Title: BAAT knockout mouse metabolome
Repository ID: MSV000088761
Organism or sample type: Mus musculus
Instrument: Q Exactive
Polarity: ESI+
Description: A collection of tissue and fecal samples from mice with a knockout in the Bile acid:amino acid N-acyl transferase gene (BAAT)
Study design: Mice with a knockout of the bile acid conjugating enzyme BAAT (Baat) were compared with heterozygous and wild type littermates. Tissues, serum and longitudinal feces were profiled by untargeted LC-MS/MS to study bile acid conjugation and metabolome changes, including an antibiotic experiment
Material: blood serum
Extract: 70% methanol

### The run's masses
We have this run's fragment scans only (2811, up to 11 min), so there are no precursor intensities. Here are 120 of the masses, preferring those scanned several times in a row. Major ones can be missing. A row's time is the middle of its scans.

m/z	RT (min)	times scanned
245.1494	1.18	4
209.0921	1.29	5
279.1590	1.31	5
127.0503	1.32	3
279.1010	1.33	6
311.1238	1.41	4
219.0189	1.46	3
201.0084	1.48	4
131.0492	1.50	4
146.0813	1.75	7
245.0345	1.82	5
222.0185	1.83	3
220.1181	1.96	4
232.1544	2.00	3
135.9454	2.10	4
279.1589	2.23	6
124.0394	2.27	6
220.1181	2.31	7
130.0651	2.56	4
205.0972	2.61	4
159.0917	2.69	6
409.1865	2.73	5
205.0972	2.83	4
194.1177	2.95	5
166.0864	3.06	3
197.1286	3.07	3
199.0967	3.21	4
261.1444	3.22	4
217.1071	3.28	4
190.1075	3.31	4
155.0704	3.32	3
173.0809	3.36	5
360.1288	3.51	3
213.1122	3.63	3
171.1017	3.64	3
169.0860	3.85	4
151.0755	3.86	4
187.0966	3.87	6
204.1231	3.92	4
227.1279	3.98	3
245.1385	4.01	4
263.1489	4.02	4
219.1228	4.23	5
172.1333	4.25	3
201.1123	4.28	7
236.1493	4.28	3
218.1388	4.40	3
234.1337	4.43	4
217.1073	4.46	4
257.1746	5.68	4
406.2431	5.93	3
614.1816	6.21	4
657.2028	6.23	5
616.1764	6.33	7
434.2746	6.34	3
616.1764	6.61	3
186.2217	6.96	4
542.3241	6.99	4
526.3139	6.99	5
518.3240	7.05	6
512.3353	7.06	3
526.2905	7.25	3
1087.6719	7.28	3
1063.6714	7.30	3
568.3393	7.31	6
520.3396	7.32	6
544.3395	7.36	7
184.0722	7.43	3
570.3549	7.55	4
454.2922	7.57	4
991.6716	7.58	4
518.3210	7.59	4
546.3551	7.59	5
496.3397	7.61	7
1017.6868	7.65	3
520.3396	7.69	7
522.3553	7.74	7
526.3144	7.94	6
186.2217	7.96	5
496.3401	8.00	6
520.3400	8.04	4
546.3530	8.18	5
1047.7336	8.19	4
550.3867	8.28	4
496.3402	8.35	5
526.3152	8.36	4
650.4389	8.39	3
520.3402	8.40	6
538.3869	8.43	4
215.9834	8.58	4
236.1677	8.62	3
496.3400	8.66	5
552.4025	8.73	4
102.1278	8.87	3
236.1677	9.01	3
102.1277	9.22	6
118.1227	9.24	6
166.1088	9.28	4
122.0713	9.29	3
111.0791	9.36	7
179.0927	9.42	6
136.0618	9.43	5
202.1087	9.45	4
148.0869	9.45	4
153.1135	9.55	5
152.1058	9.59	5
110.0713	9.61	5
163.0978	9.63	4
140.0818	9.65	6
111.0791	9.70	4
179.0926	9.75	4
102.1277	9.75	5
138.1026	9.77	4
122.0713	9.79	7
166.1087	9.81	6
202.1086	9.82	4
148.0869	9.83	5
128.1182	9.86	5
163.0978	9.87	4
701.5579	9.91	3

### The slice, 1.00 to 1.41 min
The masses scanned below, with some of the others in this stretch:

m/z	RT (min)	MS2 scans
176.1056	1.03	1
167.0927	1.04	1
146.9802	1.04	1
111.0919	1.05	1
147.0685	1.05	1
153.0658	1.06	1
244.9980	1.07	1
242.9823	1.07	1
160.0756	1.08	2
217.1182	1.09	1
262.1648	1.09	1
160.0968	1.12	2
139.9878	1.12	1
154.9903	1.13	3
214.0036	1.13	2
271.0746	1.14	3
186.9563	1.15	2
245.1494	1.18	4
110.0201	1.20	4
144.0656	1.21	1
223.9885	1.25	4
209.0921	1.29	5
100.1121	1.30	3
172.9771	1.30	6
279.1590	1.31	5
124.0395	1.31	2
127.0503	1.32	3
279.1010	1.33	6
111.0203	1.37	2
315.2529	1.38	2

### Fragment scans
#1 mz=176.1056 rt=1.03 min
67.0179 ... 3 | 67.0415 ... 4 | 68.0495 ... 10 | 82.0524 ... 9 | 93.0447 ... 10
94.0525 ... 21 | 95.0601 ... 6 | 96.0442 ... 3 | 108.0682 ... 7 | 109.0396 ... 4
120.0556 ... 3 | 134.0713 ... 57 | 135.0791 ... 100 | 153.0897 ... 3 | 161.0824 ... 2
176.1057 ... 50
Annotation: Low-mass fragments fit 134.0713 C7H8N3+, 68.0495 C4H6N+.

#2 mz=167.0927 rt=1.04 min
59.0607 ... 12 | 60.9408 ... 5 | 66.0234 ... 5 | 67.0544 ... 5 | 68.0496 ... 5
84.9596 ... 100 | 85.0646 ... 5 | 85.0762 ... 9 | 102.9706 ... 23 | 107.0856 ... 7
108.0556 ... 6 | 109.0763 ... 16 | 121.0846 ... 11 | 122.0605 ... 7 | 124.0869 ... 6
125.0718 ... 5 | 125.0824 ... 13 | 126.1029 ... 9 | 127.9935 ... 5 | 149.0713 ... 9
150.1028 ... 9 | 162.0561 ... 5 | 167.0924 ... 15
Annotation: Tentative composition C7H11N4O+. This scan alone may not settle the call.

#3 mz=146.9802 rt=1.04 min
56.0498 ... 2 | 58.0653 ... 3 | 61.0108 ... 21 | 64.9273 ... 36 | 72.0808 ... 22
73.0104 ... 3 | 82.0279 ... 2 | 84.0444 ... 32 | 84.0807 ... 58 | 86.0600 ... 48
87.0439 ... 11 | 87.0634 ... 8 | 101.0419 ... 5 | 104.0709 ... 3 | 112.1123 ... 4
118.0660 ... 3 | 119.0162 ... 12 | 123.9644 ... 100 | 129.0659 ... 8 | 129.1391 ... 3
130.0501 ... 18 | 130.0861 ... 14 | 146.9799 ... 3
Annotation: Reads as inorganic or metal-containing ion. This scan alone may not settle the call. Confidence 0.78.

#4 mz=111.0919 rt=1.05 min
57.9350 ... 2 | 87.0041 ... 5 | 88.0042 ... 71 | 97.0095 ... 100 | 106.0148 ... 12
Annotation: Composition C6H11N2+; not identified further. This scan alone may not settle the call. Some main peaks are unassigned, so the spectrum may be mixed.

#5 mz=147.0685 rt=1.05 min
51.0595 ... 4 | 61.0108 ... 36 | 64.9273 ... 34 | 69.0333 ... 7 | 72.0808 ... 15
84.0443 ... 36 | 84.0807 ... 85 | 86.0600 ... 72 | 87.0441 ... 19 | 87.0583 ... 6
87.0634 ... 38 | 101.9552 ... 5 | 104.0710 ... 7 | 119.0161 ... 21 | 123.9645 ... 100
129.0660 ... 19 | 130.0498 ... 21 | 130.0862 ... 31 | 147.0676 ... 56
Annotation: Low-mass fragments fit 84.0807 C5H10N+, 72.0808 C4H10N+. Possible markers: 84.0807 (lysine or pipecolate immonium).

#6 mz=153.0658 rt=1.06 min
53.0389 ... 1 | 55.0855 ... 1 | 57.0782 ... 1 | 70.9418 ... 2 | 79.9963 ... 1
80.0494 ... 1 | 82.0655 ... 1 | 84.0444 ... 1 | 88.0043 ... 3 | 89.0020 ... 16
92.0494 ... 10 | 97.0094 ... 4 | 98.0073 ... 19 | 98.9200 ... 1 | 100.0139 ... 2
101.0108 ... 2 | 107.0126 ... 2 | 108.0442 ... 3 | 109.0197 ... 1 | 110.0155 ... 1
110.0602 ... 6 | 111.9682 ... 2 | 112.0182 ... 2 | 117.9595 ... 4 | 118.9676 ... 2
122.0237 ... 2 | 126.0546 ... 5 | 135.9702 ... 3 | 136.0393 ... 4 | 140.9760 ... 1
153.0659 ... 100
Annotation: Composition C7H9N2O2+; not identified further. Confidence 1.00. Class: Pyridines and derivatives.
Annotated peaks:
53.0389 C4H5+
80.0494 C5H6N+ loss of C2H3NO2
82.0655 C5H8N+ loss of C2HNO2
84.0444 C4H6NO+ loss of C3H3NO
92.0494 C6H6N+ loss of CH3NO2
108.0442 C6H6NO+ loss of CH3NO
110.0602 C6H8NO+ loss of HNCO
122.0237 C6H4NO2+ loss of CH5N
126.0546 C6H8NO2+ loss of HCN
136.0393 C7H6NO2+ loss of NH3
153.0659 C7H9N2O2+ precursor

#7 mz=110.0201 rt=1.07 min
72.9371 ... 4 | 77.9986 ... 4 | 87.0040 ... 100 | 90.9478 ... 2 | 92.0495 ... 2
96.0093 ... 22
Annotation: Reads as inorganic or metal-containing ion. Confidence 0.92.

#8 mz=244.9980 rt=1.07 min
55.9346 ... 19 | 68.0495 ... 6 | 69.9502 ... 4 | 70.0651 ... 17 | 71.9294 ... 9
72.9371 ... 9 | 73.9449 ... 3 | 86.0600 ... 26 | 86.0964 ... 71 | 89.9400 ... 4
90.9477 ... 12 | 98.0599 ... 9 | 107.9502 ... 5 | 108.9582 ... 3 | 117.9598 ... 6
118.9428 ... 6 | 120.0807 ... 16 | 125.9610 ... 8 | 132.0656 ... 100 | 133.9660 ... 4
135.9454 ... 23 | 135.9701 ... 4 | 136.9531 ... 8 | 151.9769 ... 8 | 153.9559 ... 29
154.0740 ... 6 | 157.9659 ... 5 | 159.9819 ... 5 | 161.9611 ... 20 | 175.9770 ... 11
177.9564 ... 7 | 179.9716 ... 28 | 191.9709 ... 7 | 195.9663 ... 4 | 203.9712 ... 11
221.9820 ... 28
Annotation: Reads as inorganic or metal-containing ion. Confidence 0.80.

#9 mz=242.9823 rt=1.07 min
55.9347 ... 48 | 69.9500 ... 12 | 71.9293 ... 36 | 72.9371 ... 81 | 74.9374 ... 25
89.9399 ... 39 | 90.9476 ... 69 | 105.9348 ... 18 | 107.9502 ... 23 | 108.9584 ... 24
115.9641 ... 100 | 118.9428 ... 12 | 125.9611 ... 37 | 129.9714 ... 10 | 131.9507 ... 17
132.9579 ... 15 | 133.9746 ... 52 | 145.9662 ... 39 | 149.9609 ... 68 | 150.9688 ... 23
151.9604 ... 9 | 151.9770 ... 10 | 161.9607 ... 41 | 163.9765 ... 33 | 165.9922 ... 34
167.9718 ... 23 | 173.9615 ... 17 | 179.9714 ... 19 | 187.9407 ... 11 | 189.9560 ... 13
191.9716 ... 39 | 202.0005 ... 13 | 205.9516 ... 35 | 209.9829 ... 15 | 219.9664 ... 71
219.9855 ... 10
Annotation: Reads as inorganic or metal-containing ion. Confidence 0.80.

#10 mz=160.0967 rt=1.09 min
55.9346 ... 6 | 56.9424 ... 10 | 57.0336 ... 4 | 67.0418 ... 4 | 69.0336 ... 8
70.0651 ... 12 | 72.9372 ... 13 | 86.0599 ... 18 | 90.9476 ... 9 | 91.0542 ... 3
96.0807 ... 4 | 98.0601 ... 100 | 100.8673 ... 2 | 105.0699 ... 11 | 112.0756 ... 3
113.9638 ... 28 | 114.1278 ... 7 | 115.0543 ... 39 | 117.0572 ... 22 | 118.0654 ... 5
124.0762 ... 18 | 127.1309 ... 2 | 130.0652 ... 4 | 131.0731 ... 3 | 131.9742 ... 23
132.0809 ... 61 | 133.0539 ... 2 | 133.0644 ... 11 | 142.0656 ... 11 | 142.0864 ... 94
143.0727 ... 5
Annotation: C7H14NO3+; most likely C7H13NO3 as [M+H]+. No structure assigned. Confidence 0.83.
Structure candidates for C7H13NO3 [M+H]+, most likely first:
1-(2,3-dihydroxypropyl)pyrrolidin-2-one, O=C1CCCN1CC(O)CO (in silico) (0.08)
1-(3,3-dihydroxypropyl)pyrrolidin-2-one, O=C1CCCN1CCC(O)O (0.06)
something else (0.86)
Annotated peaks:
57.0336 C3H5O+
69.0336 C4H5O+ loss of C3H9NO2
70.0651 C4H8N+ loss of C3H6O3
86.0599 C4H8NO+ loss of C3H6O2
98.0601 C5H8NO+ loss of C2H6O2
124.0762 C7H10NO+ loss of 2 H2O
142.0864 C7H12NO2+ loss of H2O

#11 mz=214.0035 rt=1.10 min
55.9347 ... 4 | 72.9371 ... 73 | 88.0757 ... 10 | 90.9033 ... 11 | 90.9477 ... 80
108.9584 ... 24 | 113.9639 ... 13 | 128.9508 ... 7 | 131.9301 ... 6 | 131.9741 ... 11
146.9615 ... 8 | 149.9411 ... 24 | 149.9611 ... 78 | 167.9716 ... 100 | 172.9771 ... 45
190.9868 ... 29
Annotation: Reads as inorganic or metal-containing ion. Confidence 0.80.

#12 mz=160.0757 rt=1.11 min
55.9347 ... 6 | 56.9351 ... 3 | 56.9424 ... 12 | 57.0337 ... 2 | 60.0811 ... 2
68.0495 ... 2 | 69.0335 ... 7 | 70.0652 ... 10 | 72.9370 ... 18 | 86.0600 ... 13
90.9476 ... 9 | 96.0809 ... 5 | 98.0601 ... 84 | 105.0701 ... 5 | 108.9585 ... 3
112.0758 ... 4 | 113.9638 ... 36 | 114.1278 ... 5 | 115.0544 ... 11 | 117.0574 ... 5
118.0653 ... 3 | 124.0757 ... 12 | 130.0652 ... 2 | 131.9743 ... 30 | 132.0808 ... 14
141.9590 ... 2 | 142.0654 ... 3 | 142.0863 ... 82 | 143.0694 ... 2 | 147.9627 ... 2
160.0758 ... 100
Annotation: Composition C10H10NO+; not identified further. This scan alone may not settle the call.

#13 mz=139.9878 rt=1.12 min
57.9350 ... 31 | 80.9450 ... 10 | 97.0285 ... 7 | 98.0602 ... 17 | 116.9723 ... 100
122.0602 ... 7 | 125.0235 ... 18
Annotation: Reads as inorganic or metal-containing ion. This scan alone may not settle the call. Confidence 0.78.

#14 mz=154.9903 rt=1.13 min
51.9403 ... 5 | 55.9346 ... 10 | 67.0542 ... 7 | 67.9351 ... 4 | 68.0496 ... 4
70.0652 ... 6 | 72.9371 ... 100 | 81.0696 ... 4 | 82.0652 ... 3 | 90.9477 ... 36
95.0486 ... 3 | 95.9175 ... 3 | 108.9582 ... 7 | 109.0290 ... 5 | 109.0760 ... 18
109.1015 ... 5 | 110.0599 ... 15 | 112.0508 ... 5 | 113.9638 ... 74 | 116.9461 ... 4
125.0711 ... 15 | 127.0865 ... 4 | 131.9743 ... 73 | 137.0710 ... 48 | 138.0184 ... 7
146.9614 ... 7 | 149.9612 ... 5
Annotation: Reads as iron adduct ion (FeC4H7N2O+). Confidence 0.90.

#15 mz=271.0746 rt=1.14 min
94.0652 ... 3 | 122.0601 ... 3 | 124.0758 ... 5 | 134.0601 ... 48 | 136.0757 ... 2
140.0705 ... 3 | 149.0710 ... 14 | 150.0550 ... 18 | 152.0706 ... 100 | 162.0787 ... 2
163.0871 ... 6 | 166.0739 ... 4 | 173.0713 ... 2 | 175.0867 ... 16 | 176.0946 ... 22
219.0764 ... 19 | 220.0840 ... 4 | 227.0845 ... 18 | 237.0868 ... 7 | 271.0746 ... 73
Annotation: Tentatively Cc1ncc(CO)c(C2NC(C(=O)O)CS2)c1O (C11H14N2O4S, [M+H]+). Confidence 0.56. Class: Carboxylic acids and derivatives.
Structure candidates for C11H14N2O4S [M+H]+, most likely first:
Cc1ncc(CO)c(C2NC(C(=O)O)CS2)c1O (0.56)
Cc1ncc(CO)c(C=NC(CS)C(=O)O)c1O (in silico) (0.07)
something else (0.37)
Annotated peaks:
124.0758 C7H10NO+
134.0601 C8H8NO+
149.0710 C8H9N2O+
150.0550 C8H8NO2+
152.0706 C8H10NO2+
163.0871 C9H11N2O+
175.0867 C10H11N2O+ loss of CH4O3S
176.0946 C10H12N2O+•
219.0764 C11H11N2O3+
227.0845 C10H15N2O2S+ loss of CO2
237.0868 C11H13N2O4+ loss of H2S
271.0746 C11H15N2O4S+ precursor

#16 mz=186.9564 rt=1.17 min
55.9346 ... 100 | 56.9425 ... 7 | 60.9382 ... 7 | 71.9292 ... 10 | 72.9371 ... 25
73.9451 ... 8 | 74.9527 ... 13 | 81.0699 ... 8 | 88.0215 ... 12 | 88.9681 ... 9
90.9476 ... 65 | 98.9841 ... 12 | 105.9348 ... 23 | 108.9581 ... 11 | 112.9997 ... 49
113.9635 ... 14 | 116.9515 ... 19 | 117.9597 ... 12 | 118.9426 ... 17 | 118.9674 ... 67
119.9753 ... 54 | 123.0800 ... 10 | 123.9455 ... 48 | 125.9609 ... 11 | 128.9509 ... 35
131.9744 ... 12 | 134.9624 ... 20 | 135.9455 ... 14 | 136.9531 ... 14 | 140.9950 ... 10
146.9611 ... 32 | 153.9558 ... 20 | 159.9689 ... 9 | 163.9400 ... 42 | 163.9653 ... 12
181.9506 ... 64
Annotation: Reads as inorganic or metal-containing ion. Confidence 0.80.

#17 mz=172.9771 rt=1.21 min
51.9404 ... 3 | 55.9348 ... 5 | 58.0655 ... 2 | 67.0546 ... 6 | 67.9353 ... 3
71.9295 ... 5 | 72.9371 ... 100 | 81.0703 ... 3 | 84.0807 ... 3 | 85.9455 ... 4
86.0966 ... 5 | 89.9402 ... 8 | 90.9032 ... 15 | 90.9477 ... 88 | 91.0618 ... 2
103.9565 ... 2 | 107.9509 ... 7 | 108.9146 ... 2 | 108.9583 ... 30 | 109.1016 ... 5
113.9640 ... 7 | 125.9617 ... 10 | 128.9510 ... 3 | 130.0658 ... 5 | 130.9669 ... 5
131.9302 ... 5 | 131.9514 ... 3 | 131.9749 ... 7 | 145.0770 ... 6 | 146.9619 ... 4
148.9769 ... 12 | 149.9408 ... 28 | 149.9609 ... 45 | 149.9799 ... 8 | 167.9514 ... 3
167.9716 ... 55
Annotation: Reads as inorganic or metal-containing ion. Confidence 0.80.

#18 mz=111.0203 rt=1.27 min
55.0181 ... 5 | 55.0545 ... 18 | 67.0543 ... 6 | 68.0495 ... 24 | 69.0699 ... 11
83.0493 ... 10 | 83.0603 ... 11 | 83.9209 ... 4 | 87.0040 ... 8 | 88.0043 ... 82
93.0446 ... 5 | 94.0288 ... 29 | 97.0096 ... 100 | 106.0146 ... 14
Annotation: Low-mass fragments fit 55.0181 C3H3O+.

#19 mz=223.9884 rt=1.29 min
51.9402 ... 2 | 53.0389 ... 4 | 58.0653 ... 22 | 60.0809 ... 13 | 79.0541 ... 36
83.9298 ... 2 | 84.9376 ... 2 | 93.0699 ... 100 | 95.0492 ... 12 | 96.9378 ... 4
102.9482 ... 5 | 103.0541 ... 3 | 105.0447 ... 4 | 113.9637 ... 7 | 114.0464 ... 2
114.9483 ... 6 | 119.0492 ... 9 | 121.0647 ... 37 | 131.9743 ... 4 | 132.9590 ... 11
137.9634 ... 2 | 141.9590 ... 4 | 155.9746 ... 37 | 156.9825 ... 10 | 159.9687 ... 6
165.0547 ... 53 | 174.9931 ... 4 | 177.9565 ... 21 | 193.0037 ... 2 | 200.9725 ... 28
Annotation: Reads as inorganic or metal-containing ion. This scan alone may not settle the call. Confidence 0.78.

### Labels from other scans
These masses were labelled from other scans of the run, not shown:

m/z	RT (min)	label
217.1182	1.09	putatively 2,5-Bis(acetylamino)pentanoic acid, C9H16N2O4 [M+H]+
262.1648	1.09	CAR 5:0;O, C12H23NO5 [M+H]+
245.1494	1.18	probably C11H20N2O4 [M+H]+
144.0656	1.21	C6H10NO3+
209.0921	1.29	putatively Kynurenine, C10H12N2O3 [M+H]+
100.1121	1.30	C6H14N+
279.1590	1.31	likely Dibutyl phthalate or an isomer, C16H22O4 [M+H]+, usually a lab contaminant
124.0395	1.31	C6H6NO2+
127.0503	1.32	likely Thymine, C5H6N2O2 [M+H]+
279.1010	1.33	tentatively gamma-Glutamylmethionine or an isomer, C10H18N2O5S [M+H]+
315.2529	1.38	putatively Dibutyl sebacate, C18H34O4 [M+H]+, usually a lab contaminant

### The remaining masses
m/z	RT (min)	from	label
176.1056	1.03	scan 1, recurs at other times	unassigned (perhaps background, or a peak's tail)
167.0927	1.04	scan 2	tentatively C7H11N4O+
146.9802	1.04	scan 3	probably an inorganic or metal-containing ion
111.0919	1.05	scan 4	probably C6H11N2+ (the spectrum may be mixed)
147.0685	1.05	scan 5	unassigned
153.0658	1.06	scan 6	C7H9N2O2+
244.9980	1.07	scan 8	probably an inorganic or metal-containing ion
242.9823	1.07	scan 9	probably an inorganic or metal-containing ion
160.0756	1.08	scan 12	probably C10H10NO+
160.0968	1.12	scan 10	probably C7H13NO3 [M+H]+
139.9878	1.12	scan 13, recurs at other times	probably an inorganic or metal-containing ion (perhaps background, or a peak's tail)
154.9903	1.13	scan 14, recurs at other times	probably an iron adduct ion (perhaps background, or a peak's tail)
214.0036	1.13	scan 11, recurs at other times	probably an inorganic or metal-containing ion (perhaps background, or a peak's tail)
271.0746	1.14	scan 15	tentatively Cc1ncc(CO)c(C2NC(C(=O)O)CS2)c1O, C11H14N2O4S [M+H]+
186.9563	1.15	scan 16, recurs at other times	probably an inorganic or metal-containing ion (perhaps background, or a peak's tail)
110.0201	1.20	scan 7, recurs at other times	probably an inorganic or metal-containing ion (perhaps background, or a peak's tail)
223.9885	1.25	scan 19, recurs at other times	probably an inorganic or metal-containing ion (perhaps background, or a peak's tail)
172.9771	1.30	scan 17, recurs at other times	probably an inorganic or metal-containing ion (perhaps background, or a peak's tail)
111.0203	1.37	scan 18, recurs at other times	unassigned (perhaps background, or a peak's tail)